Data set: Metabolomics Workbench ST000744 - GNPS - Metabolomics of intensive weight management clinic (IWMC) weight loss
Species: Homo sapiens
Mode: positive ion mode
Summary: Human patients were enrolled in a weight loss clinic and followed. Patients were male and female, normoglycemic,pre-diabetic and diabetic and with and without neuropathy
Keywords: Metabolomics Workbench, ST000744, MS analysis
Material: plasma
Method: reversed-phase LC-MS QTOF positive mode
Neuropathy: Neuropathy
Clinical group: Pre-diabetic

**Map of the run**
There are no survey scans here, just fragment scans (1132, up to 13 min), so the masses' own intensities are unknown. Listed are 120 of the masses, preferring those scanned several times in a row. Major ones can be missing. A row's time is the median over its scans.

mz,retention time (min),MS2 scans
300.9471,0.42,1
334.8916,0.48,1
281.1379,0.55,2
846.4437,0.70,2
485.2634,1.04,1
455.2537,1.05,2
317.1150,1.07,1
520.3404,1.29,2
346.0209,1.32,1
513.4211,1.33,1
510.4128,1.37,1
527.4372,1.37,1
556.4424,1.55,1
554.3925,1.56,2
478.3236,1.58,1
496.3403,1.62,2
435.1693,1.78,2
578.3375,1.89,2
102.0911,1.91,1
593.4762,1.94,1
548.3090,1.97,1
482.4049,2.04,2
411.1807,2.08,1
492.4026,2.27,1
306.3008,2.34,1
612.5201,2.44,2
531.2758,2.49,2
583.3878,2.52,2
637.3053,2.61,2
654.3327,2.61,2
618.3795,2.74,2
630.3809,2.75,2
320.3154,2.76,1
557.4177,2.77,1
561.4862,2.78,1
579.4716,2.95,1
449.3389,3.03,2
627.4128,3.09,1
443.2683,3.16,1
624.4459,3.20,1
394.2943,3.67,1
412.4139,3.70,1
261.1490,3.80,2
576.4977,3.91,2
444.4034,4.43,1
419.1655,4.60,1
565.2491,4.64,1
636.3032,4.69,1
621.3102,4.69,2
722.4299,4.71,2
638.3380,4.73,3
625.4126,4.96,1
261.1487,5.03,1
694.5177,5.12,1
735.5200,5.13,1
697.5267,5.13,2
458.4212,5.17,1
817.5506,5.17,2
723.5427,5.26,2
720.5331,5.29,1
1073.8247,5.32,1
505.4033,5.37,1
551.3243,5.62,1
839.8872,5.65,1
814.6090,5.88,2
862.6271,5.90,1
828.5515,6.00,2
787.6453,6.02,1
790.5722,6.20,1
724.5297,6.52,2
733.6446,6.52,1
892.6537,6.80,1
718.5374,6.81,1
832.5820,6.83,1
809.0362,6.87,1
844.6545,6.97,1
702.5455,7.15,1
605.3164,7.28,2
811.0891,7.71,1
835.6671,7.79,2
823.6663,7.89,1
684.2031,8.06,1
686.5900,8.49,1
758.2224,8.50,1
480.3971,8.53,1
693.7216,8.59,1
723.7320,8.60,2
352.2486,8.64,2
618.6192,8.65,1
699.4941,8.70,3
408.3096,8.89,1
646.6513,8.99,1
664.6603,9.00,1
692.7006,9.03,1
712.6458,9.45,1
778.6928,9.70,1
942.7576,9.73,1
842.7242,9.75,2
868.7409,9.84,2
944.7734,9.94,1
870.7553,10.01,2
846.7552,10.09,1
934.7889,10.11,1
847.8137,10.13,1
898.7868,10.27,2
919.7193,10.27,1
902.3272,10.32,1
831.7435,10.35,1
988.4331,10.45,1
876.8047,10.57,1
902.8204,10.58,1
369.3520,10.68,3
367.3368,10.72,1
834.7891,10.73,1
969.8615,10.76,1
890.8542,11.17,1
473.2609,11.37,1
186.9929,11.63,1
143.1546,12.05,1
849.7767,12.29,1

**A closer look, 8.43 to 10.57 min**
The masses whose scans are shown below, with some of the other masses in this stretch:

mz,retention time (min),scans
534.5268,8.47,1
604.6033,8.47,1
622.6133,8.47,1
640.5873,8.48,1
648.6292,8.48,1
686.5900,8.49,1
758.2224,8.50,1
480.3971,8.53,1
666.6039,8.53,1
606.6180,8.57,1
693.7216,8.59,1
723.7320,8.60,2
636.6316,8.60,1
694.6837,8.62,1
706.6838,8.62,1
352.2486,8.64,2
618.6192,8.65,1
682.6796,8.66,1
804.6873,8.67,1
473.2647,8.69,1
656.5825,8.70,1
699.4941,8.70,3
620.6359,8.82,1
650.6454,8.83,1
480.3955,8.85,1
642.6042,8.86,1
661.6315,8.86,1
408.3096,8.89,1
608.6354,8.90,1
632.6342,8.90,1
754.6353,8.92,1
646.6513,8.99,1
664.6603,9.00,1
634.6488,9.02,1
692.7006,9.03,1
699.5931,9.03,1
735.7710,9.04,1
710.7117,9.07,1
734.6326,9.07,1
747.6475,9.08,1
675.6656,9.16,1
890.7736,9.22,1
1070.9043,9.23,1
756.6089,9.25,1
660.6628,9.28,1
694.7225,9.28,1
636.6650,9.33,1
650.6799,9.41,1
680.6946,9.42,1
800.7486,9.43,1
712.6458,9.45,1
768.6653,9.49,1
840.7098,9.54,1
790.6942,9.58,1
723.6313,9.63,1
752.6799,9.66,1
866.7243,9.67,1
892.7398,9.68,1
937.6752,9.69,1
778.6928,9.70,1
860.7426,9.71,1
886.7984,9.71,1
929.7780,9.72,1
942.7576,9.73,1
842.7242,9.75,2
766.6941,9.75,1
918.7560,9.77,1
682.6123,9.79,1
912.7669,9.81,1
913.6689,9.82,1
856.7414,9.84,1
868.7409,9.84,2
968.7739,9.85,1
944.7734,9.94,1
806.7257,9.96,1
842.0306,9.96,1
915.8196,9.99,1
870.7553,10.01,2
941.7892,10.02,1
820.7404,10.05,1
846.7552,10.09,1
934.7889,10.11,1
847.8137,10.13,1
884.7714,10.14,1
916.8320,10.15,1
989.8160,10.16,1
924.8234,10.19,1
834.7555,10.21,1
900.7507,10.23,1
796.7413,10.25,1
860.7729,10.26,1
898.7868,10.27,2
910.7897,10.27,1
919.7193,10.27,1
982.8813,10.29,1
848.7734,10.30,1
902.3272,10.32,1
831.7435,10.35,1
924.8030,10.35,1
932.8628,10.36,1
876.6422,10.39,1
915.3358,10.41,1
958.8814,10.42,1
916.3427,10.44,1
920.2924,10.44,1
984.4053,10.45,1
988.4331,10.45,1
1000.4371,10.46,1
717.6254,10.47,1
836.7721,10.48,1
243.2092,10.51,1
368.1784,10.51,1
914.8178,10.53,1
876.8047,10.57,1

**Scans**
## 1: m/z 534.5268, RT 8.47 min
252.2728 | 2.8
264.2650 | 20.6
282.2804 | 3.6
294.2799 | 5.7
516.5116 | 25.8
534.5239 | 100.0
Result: Tentatively the lipid Cer 35:1;O2 (C35H69NO3, [M+H-H2O]+). This scan alone may not settle the call. Estimated probability 0.53.
Fragment ions:
  282.2804 C18H36NO+
  294.2799 C19H36NO+
  516.5116 C35H66NO+
  534.5239 C35H68NO2+ (precursor)

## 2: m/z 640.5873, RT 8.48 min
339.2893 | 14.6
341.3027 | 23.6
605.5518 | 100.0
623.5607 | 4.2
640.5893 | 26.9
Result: C39H78NO5+; most likely C39H74O5 as [M+NH4]+. No structure assigned. Estimated probability 1.00. Class: Glycerolipids.
Fragment ions:
  339.2893 C21H39O3+
  341.3027 C21H41O3+
  605.5518 C39H73O4+
  623.5607 C39H75O5+
  640.5893 C39H78NO5+ (precursor)

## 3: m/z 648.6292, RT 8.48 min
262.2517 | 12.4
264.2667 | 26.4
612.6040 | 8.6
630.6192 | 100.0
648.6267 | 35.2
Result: The ion is C42H82NO3+. Estimated probability 1.00.
Fragment ions:
  262.2517 C18H32N+
  264.2667 C18H34N+
  612.6040 C42H78NO+
  630.6192 C42H80NO2+
  648.6267 C42H82NO3+ (precursor)

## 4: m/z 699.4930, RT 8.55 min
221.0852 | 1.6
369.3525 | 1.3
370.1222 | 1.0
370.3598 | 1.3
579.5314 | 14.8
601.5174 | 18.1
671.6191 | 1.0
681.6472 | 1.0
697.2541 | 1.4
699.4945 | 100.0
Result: C37H73NaO8P+; most likely C37H73O8P as [M+Na]+. No structure assigned. Estimated probability 0.96.
Fragment ions:
  369.3525 C27H45+
  579.5314 C35H72NaO4+
  601.5174 C37H70NaO4+
  699.4945 C37H73NaO8P+ (precursor)

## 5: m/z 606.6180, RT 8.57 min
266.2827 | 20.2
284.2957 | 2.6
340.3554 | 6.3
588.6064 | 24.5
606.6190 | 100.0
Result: The ion is C40H80NO2+. Estimated probability 1.00.
Fragment ions:
  266.2827 C18H36N+
  284.2957 C18H38NO+
  340.3554 C22H46NO+
  588.6064 C40H78NO+
  606.6190 C40H80NO2+ (precursor)

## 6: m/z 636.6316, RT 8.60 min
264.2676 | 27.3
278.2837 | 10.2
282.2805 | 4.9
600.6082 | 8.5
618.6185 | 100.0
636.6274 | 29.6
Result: C41H82NO3+; most likely C41H81NO3 as [M+H]+. No structure assigned. Estimated probability 0.99.
Fragment ions:
  264.2676 C18H34N+
  278.2837 C19H36N+
  282.2805 C18H36NO+
  600.6082 C41H78NO+
  618.6185 C41H80NO2+
  636.6274 C41H82NO3+ (precursor)

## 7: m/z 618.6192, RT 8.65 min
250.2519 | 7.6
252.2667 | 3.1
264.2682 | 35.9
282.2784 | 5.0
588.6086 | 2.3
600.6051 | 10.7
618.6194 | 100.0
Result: Elutes with scan 6, and together they fit one molecule, C41H81NO3, as [M+H]+ there and [M+H-H2O]+ here. So this ion is probably C41H80NO2+.
Fragment ions:
  250.2519 C17H32N+
  252.2667 C17H34N+
  264.2682 C18H34N+
  282.2784 C18H36NO+
  588.6086 C40H78NO+
  600.6051 C41H78NO+
  618.6194 C41H80NO2+ (precursor)

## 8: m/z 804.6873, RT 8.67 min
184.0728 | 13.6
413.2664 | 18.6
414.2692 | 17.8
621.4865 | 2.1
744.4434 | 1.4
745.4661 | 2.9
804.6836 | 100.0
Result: [M+H]+ of PC O-38:0, C46H94NO7P (rule-based lipid annotation). Only the total of carbons and double bonds is known.
Fragment ions:
  184.0728 C5H15NO4P+
  621.4865 C34H70O7P+
  804.6836 C46H95NO7P+ (precursor)

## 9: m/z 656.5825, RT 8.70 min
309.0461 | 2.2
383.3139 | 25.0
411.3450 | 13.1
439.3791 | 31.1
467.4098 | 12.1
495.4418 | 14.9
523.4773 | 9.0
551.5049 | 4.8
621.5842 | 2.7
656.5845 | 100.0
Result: The ion is C39H78NO6+. Estimated probability 1.00.
Fragment ions:
  383.3139 C23H43O4+
  411.3450 C25H47O4+
  439.3791 C27H51O4+
  467.4098 C29H55O4+
  495.4418 C31H59O4+
  523.4773 C36H61NO+•
  656.5845 C39H78NO6+ (precursor)

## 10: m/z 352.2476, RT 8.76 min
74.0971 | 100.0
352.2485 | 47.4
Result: The ion is C20H34NO4+. Estimated probability 0.95.
Fragment ions:
  74.0971 C4H12N+
  352.2485 C20H34NO4+ (precursor)

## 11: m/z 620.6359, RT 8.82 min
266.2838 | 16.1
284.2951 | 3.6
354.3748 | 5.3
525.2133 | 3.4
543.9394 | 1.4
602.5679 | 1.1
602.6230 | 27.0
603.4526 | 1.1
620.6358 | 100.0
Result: The ion is C41H82NO2+. Estimated probability 1.00.
Chance of each structure for C41H81NO2 [M+H]+:
  0.21 CCCCCCCCCCCCCC=CC(O)C(C)NC(=O)CCCCCCCCCCCCCCCCCCCCCC (in silico)
  0.79 not listed
Fragment ions:
  266.2838 C18H36N+
  284.2951 C18H38NO+
  354.3748 C23H48NO+
  602.6230 C41H80NO+
  620.6358 C41H82NO2+ (precursor)

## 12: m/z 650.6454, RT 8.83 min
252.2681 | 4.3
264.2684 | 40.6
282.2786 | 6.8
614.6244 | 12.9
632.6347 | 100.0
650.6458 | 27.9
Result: Level 3: Cer 18:1;O2/24:0 | C42H83NO3 | [M+H]+.
Fragment ions:
  252.2681 C17H34N+
  264.2684 C18H34N+
  282.2786 C18H36NO+
  614.6244 C42H80NO+
  632.6347 C42H82NO2+
  650.6458 C42H84NO3+ (precursor)

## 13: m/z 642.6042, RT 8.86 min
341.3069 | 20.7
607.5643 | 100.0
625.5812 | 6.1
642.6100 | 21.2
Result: The ion is C39H80NO5+. Estimated probability 1.00.
Fragment ions:
  607.5643 C39H75O4+

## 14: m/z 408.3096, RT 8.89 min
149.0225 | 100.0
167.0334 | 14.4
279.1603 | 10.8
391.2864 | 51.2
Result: C24H42NO4+; most likely C24H38O4 as [M+NH4]+. No structure assigned. Estimated probability 0.87.
Fragment ions:
  149.0225 C8H5O3+
  167.0334 C8H7O4+
  279.1603 C16H23O4+
  391.2864 C24H39O4+

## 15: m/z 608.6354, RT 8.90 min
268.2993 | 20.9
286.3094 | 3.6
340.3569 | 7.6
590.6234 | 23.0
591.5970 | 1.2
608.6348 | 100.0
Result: C40H82NO2+; most likely C40H81NO2 as [M+H]+. No structure assigned. Estimated probability 1.00. Class: Fatty Acyls.
Fragment ions:
  268.2993 C18H38N+
  286.3094 C18H40NO+
  340.3569 C22H46NO+
  590.6234 C40H80NO+
  608.6348 C40H82NO2+ (precursor)

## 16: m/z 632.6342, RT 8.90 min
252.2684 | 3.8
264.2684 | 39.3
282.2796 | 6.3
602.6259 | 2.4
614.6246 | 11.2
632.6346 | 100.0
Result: Appears at about the same time as scan 12, and together they fit one molecule, C42H83NO3, as [M+H]+ there and [M+H-H2O]+ here. That would make the ion C42H82NO2+.
Fragment ions:
  252.2684 C17H34N+
  264.2684 C18H34N+
  282.2796 C18H36NO+
  602.6259 C41H80NO+
  614.6246 C42H80NO+
  632.6346 C42H82NO2+ (precursor)

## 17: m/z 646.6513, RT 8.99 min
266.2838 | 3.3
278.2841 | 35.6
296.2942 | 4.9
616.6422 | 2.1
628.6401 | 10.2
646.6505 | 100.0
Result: The ion is C43H84NO2+. Estimated probability 0.99. Class: Sphingolipids.
Fragment ions:
  266.2838 C18H36N+
  278.2841 C19H36N+
  296.2942 C19H38NO+
  616.6422 C42H82NO+
  628.6401 C43H82NO+
  646.6505 C43H84NO2+ (precursor)

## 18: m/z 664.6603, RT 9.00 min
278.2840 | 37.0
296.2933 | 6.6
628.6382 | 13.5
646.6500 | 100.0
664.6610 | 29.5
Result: C43H86NO3+; most likely C43H85NO3 as [M+H]+. No structure assigned. Estimated probability 0.99. Class: Sphingolipids.
Fragment ions:
  278.2840 C19H36N+
  296.2933 C19H38NO+
  628.6382 C43H82NO+
  646.6500 C43H84NO2+
  664.6610 C43H86NO3+ (precursor)

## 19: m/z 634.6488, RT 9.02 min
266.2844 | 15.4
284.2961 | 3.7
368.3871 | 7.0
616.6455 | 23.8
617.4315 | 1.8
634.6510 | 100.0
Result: The ion is C42H84NO2+. Estimated probability 1.00.
Fragment ions:
  266.2844 C18H36N+
  284.2961 C18H38NO+
  368.3871 C24H50NO+
  634.6510 C42H84NO2+ (precursor)

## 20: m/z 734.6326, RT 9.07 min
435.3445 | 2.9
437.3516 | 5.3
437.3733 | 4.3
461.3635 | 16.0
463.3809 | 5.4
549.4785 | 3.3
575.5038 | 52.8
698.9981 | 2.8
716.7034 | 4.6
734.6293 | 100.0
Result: Lipid: TG 42:3 (C45H80O6, [M+NH4]+).
Fragment ions:
  435.3445 C27H47O4+
  437.3516 C26H47NO4+•
  461.3635 C29H49O4+
  575.5038 C37H67O4+
  734.6293 C45H84NO6+ (precursor)

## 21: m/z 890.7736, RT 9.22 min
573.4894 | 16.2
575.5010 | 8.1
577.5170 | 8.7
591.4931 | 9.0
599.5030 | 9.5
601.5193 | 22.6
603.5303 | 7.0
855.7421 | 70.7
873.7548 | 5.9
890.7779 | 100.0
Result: C55H104NO7+; most likely C55H100O7 as [M+NH4]+. No structure assigned. Estimated probability 0.98.
Fragment ions:
  573.4894 C37H65O4+
  575.5010 C37H67O4+
  577.5170 C37H69O4+
  591.4931 C37H67O5+
  601.5193 C39H69O4+
  603.5303 C39H71O4+
  855.7421 C55H99O6+
  873.7548 C55H101O7+
  890.7779 C55H104NO7+ (precursor)

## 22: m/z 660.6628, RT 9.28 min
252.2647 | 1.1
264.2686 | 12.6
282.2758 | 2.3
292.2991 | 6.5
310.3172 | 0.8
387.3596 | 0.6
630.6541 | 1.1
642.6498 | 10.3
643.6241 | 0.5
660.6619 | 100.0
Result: [M+H-H2O]+ of Cer 44:1;O2, C44H87NO3 (rule-based lipid annotation).
Fragment ions:
  264.2686 C18H34N+
  292.2991 C20H38N+
  630.6541 C43H84NO+
  642.6498 C44H84NO+
  660.6619 C44H86NO2+ (precursor)

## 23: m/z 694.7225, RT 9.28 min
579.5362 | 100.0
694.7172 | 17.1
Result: Likely inorganic or metal-containing ion. Estimated probability 0.80.

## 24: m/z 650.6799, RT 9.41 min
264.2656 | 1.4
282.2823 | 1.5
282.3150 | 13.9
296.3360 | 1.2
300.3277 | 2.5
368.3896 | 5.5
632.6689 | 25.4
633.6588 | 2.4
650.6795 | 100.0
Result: C43H88NO2+; most likely C43H87NO2 as [M+H]+. No structure assigned. Estimated probability 0.94. Class: Sphingolipids.
Chance of each structure for C43H87NO2 [M+H]+:
  0.08 CCCCCCCCCCCCCCCCCCCCCCCC(=O)NC(CC)C(O)CCCCCCCCCCCCCCC (in silico)
  0.07 CCCCCCCCCCCCCCCCCCCCCCCC(=O)NC(C)C(O)CCCCCCCCCCCCCCCC (in silico)
  0.85 not listed
Fragment ions:
  282.3150 C19H40N+
  300.3277 C19H42NO+
  368.3896 C24H50NO+
  632.6689 C43H86NO+
  650.6795 C43H88NO2+ (precursor)

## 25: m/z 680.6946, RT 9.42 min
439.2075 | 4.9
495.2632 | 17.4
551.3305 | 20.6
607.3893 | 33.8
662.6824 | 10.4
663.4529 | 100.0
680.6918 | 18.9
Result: The ion is C44H90NO3+. This scan alone may not settle the call. Much of the strong signal is not assigned to this ion.

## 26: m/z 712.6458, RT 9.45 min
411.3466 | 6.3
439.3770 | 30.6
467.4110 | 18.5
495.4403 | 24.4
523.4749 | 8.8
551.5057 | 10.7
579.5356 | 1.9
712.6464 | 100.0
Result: Lipid: TG 40:0 (C43H82O6, [M+NH4]+).
Fragment ions:
  411.3466 C25H47O4+
  439.3770 C27H51O4+
  467.4110 C29H55O4+
  495.4403 C31H59O4+
  523.4749 C33H63O4+
  551.5057 C35H67O4+
  579.5356 C37H71O4+
  712.6464 C43H86NO6+ (precursor)

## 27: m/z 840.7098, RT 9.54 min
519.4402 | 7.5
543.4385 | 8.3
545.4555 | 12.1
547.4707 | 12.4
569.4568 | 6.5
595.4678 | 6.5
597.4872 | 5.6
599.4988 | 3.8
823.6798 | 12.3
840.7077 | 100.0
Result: Level 3: TG 50:6 | C53H90O6 | [M+NH4]+.
Fragment ions:
  519.4402 C33H59O4+
  543.4385 C35H59O4+
  545.4555 C35H61O4+
  547.4707 C35H63O4+
  569.4568 C37H61O4+
  595.4678 C39H63O4+
  597.4872 C39H65O4+
  599.4988 C39H67O4+
  823.6798 C53H91O6+
  840.7077 C53H94NO6+ (precursor)

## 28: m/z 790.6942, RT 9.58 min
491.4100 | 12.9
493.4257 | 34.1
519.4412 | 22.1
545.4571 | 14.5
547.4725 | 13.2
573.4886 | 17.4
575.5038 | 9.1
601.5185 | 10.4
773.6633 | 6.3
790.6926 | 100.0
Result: Lipid: TG 46:3 (C49H88O6, [M+NH4]+).
Fragment ions:
  491.4100 C31H55O4+
  493.4257 C31H57O4+
  519.4412 C33H59O4+
  545.4571 C35H61O4+
  547.4725 C35H63O4+
  573.4886 C37H65O4+
  575.5038 C37H67O4+
  601.5185 C39H69O4+
  773.6633 C49H89O6+
  790.6926 C49H92NO6+ (precursor)

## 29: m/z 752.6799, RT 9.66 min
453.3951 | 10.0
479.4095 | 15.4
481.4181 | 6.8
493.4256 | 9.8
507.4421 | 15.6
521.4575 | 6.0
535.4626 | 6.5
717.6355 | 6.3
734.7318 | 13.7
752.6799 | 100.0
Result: The ion is C46H90NO6+. Estimated probability 0.94.
Fragment ions:
  453.3951 C28H53O4+
  479.4095 C30H55O4+
  493.4256 C31H57O4+
  507.4421 C32H59O4+
  521.4575 C33H61O4+
  717.6355 C46H85O5+
  752.6799 C46H90NO6+ (precursor)

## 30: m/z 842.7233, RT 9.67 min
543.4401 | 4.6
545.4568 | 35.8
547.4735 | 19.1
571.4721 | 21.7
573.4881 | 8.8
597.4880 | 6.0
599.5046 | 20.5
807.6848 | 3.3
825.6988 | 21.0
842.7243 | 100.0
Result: Lipid: TG 50:5 (C53H92O6, [M+NH4]+).
Fragment ions:
  543.4401 C35H59O4+
  545.4568 C35H61O4+
  547.4735 C35H63O4+
  571.4721 C37H63O4+
  573.4881 C37H65O4+
  597.4880 C39H65O4+
  599.5046 C39H67O4+
  807.6848 C53H91O5+
  825.6988 C53H93O6+
  842.7243 C53H96NO6+ (precursor)

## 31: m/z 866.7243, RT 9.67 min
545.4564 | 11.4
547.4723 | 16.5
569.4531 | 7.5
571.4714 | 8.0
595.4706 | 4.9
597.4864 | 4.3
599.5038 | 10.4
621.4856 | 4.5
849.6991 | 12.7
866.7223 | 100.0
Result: Lipid: TG 52:7 (C55H92O6, [M+NH4]+).
Fragment ions:
  545.4564 C35H61O4+
  547.4723 C35H63O4+
  569.4531 C37H61O4+
  571.4714 C37H63O4+
  595.4706 C39H63O4+
  597.4864 C39H65O4+
  599.5038 C39H67O4+
  621.4856 C41H65O4+
  849.6991 C55H93O6+
  866.7223 C55H96NO6+ (precursor)

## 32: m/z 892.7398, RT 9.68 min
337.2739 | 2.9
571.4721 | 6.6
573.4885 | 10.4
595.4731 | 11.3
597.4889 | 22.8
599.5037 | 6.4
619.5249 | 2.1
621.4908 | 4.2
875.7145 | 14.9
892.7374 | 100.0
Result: Level 3: TG 54:8 | C57H94O6 | [M+NH4]+. Only the total of carbons and double bonds is known.
Fragment ions:
  337.2739 C21H37O3+
  571.4721 C37H63O4+
  573.4885 C37H65O4+
  595.4731 C39H63O4+
  597.4889 C39H65O4+
  599.5037 C39H67O4+
  619.5249 C39H71O5+
  621.4908 C41H65O4+
  875.7145 C57H95O6+
  892.7374 C57H98NO6+ (precursor)

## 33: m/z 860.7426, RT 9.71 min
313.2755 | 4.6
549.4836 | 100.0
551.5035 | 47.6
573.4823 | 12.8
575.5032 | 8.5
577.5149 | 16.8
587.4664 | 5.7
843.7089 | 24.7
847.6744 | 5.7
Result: C53H98NO7+; most likely C53H94O7 as [M+NH4]+. No structure assigned. Estimated probability 0.98.
Fragment ions:
  549.4836 C35H65O4+
  551.5035 C35H67O4+
  573.4823 C37H65O4+
  575.5032 C37H67O4+
  577.5149 C37H69O4+
  587.4664 C37H63O5+
  843.7089 C53H95O7+

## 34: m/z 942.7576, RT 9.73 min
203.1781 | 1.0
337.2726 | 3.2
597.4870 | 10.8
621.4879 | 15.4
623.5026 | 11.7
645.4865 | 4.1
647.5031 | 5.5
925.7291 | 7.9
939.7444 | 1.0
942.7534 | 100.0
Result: Lipid: TG 58:11 (C61H96O6, [M+NH4]+). Only the total of carbons and double bonds is known.
Fragment ions:
  203.1781 C15H23+
  337.2726 C21H37O3+
  597.4870 C39H65O4+
  621.4879 C41H65O4+
  623.5026 C41H67O4+
  645.4865 C43H65O4+
  647.5031 C43H67O4+
  925.7291 C61H97O6+
  942.7534 C61H100NO6+ (precursor)

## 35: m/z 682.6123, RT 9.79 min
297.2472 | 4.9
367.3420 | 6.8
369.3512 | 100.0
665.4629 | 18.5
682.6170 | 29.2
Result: Tentatively the lipid CE 18:2;O (C45H76O3, [M+NH4]+). This scan alone may not settle the call. Estimated probability 0.67.
Fragment ions:
  369.3512 C27H45+
  682.6170 C45H80NO3+ (precursor)

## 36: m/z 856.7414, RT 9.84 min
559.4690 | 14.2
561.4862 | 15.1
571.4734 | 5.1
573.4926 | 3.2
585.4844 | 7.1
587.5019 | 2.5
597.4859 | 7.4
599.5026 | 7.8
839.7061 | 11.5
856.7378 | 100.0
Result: The ion is C54H98NO6+. Estimated probability 1.00.
Fragment ions:
  559.4690 C36H63O4+
  561.4862 C36H65O4+
  571.4734 C37H63O4+
  585.4844 C38H65O4+
  587.5019 C38H67O4+
  597.4859 C39H65O4+
  599.5026 C39H67O4+
  839.7061 C54H95O6+
  856.7378 C54H98NO6+ (precursor)

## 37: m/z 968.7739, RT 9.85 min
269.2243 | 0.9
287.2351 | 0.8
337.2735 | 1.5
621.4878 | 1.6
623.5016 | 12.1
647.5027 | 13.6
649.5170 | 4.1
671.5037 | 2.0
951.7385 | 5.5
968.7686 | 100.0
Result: Lipid: TG 60:12 (C63H98O6, [M+NH4]+).
Fragment ions:
  269.2243 C20H29+
  287.2351 C20H31O+
  337.2735 C21H37O3+
  621.4878 C41H65O4+
  623.5016 C41H67O4+
  647.5027 C43H67O4+
  649.5170 C43H69O4+
  671.5037 C45H67O4+
  951.7385 C63H99O6+
  968.7686 C63H102NO6+ (precursor)

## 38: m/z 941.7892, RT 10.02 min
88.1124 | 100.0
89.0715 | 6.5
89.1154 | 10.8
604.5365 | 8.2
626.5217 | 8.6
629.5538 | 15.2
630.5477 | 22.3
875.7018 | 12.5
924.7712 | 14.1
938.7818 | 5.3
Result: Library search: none. No formula scored well. By mass alone: 89.0715 C3H9N2O+, 88.1124 C5H14N+.

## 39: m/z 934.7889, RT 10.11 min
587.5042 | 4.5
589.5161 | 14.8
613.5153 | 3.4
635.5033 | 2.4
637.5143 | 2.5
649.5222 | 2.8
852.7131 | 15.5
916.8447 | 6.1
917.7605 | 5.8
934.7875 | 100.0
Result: triacylglycerol; TG 57:8; C60H100O6; [M+NH4]+. Sum composition; the individual chains are not resolved.
Fragment ions:
  587.5042 C38H67O4+
  589.5161 C38H69O4+
  613.5153 C40H69O4+
  635.5033 C42H67O4+
  637.5143 C42H69O4+
  649.5222 C43H69O4+
  852.7131 C55H96O6+•
  917.7605 C60H101O6+
  934.7875 C60H104NO6+ (precursor)

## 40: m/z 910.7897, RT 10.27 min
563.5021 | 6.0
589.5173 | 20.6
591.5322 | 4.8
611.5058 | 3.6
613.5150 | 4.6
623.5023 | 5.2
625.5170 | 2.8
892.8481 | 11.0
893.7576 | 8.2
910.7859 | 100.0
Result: Level 3: TG 55:6 | C58H100O6 | [M+NH4]+.
Fragment ions:
  563.5021 C36H67O4+
  589.5173 C38H69O4+
  591.5322 C38H71O4+
  611.5058 C40H67O4+
  613.5150 C40H69O4+
  623.5023 C41H67O4+
  625.5170 C41H69O4+
  893.7576 C58H101O6+
  910.7859 C58H104NO6+ (precursor)

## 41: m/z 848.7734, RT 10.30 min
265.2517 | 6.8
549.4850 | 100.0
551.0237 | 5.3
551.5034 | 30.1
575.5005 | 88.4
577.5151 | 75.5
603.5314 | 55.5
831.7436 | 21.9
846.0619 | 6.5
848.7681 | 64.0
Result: [M+NH4]+ of TG 50:2, C53H98O6 (rule-based lipid annotation).
Fragment ions:
  265.2517 C18H33O+
  549.4850 C35H65O4+
  551.5034 C35H67O4+
  575.5005 C37H67O4+
  577.5151 C37H69O4+
  603.5314 C39H71O4+
  831.7436 C53H99O6+
  848.7681 C53H102NO6+ (precursor)

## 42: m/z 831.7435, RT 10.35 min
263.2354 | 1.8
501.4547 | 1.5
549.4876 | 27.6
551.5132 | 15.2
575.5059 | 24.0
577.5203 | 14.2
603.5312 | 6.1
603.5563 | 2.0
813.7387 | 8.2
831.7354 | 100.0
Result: Comes out with scan 41, and the two masses fit one molecule, C53H98O6, as [M+NH4]+ there and [M+H]+ here. That would make the ion C53H99O6+.
Fragment ions:
  263.2354 C18H31O+
  549.4876 C35H65O4+
  575.5059 C37H67O4+
  577.5203 C37H69O4+
  603.5312 C39H71O4+
  603.5563 C36H75O6+
  831.7354 C53H99O6+ (precursor)

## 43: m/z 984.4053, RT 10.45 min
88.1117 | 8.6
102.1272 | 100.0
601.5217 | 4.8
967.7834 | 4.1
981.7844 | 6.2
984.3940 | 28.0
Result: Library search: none. No formula scored well. By mass alone: 102.1272 C6H16N+, 88.1117 C5H14N+.

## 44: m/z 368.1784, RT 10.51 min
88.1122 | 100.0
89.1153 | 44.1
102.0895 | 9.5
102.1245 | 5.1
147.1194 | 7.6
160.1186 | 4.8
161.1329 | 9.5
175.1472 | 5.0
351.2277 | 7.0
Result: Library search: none. No formula scored well. By mass alone: 161.1329 C12H17+, 88.1122 C5H14N+.

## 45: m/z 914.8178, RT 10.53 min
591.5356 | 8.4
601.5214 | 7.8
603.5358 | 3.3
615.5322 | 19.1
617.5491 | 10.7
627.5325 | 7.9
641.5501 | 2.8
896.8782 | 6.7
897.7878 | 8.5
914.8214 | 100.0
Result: Lipid: TG 55:4 (C58H104O6, [M+NH4]+).
Fragment ions:
  591.5356 C38H71O4+
  601.5214 C39H69O4+
  603.5358 C39H71O4+
  615.5322 C40H71O4+
  617.5491 C40H73O4+
  627.5325 C41H71O4+
  641.5501 C42H73O4+
  897.7878 C58H105O6+
  914.8214 C58H108NO6+ (precursor)

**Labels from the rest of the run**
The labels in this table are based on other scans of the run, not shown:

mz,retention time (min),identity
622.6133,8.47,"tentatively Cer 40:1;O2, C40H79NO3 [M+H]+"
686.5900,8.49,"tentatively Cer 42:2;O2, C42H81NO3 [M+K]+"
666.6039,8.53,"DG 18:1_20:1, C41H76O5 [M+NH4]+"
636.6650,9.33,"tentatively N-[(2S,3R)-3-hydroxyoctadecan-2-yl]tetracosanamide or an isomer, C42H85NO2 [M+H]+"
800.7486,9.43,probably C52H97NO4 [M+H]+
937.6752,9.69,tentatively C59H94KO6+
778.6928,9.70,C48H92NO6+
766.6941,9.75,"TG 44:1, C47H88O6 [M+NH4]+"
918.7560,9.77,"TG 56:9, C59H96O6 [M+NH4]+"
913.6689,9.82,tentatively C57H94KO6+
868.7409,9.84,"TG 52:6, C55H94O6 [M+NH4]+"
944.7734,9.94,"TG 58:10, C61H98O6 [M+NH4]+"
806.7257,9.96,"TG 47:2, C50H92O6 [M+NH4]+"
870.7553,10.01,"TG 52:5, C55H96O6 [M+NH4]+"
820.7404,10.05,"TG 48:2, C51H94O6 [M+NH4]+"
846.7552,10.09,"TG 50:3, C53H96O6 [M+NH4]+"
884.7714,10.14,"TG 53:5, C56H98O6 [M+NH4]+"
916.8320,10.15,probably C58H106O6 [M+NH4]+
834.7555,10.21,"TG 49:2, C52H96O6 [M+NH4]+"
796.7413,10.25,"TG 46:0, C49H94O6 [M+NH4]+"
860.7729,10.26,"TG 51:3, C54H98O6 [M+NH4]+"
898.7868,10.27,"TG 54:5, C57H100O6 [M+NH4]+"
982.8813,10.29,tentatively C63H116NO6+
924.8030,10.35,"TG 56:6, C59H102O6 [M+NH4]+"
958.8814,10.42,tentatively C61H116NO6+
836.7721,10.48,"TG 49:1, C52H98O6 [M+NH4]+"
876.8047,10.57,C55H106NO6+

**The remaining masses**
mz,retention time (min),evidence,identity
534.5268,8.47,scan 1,"tentatively Cer 35:1;O2, C35H69NO3 [M+H-H2O]+"
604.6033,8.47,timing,probably [M+H-H2O]+ of the molecule that gives 622.6133 (tentatively Cer 40:1;O2)
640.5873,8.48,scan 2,probably C39H74O5 [M+NH4]+
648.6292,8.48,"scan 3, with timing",probably [M+H]+ of the molecule that gives 686.5900 (tentatively Cer 42:2;O2)
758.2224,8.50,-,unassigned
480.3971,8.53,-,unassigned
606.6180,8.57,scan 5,C40H80NO2+
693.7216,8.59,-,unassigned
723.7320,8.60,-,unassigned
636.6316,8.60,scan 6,probably C41H81NO3 [M+H]+
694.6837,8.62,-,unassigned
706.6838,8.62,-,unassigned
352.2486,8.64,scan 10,C20H34NO4+
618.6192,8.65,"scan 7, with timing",probably [M+H-H2O]+ of the molecule that gives 636.6316 (C41H81NO3)
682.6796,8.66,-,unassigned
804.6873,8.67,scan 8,"PC O-38:0, C46H94NO7P [M+H]+"
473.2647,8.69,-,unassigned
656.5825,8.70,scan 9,C39H78NO6+
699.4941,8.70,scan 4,probably C37H73O8P [M+Na]+
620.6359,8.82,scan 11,C41H82NO2+
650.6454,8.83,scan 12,"Cer 18:1;O2/24:0, C42H83NO3 [M+H]+"
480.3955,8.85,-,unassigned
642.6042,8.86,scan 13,C39H80NO5+
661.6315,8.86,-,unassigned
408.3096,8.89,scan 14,probably C24H38O4 [M+NH4]+
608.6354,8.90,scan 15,probably C40H81NO2 [M+H]+
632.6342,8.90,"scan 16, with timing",probably [M+H-H2O]+ of the molecule that gives 650.6454 (Cer 18:1;O2/24:0)
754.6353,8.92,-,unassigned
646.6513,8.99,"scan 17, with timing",probably [M+H-H2O]+ of the molecule that gives 664.6603 (C43H85NO3)
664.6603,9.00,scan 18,probably C43H85NO3 [M+H]+
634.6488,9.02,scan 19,C42H84NO2+
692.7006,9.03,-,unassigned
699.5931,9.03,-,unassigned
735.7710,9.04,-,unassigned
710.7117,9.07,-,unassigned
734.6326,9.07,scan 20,"TG 42:3, C45H80O6 [M+NH4]+"
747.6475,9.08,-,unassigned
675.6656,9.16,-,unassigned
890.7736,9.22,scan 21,probably C55H100O7 [M+NH4]+
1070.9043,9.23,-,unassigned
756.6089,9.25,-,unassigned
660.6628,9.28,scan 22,"Cer 44:1;O2, C44H87NO3 [M+H-H2O]+"
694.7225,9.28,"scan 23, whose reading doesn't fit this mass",unassigned
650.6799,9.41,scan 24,probably C43H87NO2 [M+H]+
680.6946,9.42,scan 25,probably C44H90NO3+ (the spectrum may be mixed)
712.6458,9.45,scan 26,"TG 40:0, C43H82O6 [M+NH4]+"
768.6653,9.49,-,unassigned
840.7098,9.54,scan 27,"TG 50:6, C53H90O6 [M+NH4]+"
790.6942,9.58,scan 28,"TG 46:3, C49H88O6 [M+NH4]+"
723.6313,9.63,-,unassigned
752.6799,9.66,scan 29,C46H90NO6+
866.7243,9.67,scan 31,"TG 52:7, C55H92O6 [M+NH4]+"
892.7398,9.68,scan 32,"TG 54:8, C57H94O6 [M+NH4]+"
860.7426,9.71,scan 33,probably C53H94O7 [M+NH4]+
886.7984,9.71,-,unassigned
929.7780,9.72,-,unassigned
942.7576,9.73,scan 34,"TG 58:11, C61H96O6 [M+NH4]+"
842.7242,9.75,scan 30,"TG 50:5, C53H92O6 [M+NH4]+"
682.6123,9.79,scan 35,"tentatively CE 18:2;O, C45H76O3 [M+NH4]+"
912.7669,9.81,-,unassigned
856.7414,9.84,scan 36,C54H98NO6+
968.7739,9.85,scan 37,"TG 60:12, C63H98O6 [M+NH4]+"
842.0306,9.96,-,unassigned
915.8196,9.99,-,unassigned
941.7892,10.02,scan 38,unassigned
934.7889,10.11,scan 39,"TG 57:8, C60H100O6 [M+NH4]+"
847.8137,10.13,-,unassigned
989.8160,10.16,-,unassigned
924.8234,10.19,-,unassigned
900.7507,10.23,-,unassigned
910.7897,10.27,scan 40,"TG 55:6, C58H100O6 [M+NH4]+"
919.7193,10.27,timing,probably [M+K]+ of the molecule that gives 898.7868 (TG 54:5)
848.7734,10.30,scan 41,"TG 50:2, C53H98O6 [M+NH4]+"
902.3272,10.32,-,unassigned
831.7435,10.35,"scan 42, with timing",probably [M+H]+ of the molecule that gives 848.7734 (TG 50:2)
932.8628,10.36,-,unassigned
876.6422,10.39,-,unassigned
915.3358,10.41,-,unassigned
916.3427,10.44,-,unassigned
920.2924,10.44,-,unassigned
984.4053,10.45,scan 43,unassigned
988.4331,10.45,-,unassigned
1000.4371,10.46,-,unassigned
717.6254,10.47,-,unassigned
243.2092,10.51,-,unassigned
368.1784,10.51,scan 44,unassigned
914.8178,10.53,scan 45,"TG 55:4, C58H104O6 [M+NH4]+"

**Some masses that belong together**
- At 8.47 min, 2 masses probably come from one molecule, tentatively Cer 40:1;O2 (C40H79NO3): 622.6133 [M+H]+ and 604.6033 [M+H-H2O]+.
- At 8.49 min, 2 masses probably come from one molecule, tentatively Cer 42:2;O2 (C42H81NO3): 686.5900 [M+K]+ and 648.6292 [M+H]+.
- At 8.60 min, 2 masses probably come from one molecule, C41H81NO3: 636.6316 [M+H]+ and 618.6192 [M+H-H2O]+.
- At 8.83 min, 2 masses probably come from one molecule, Cer 18:1;O2/24:0 (C42H83NO3): 650.6454 [M+H]+ and 632.6342 [M+H-H2O]+.
- At 9.00 min, 2 masses probably come from one molecule, C43H85NO3: 664.6603 [M+H]+ and 646.6513 [M+H-H2O]+.
- At 10.27 min, 2 masses probably come from one molecule, TG 54:5 (C57H100O6): 898.7868 [M+NH4]+ and 919.7193 [M+K]+.
- At 10.30 min, 2 masses probably come from one molecule, TG 50:2 (C53H98O6): 848.7734 [M+NH4]+ and 831.7435 [M+H]+.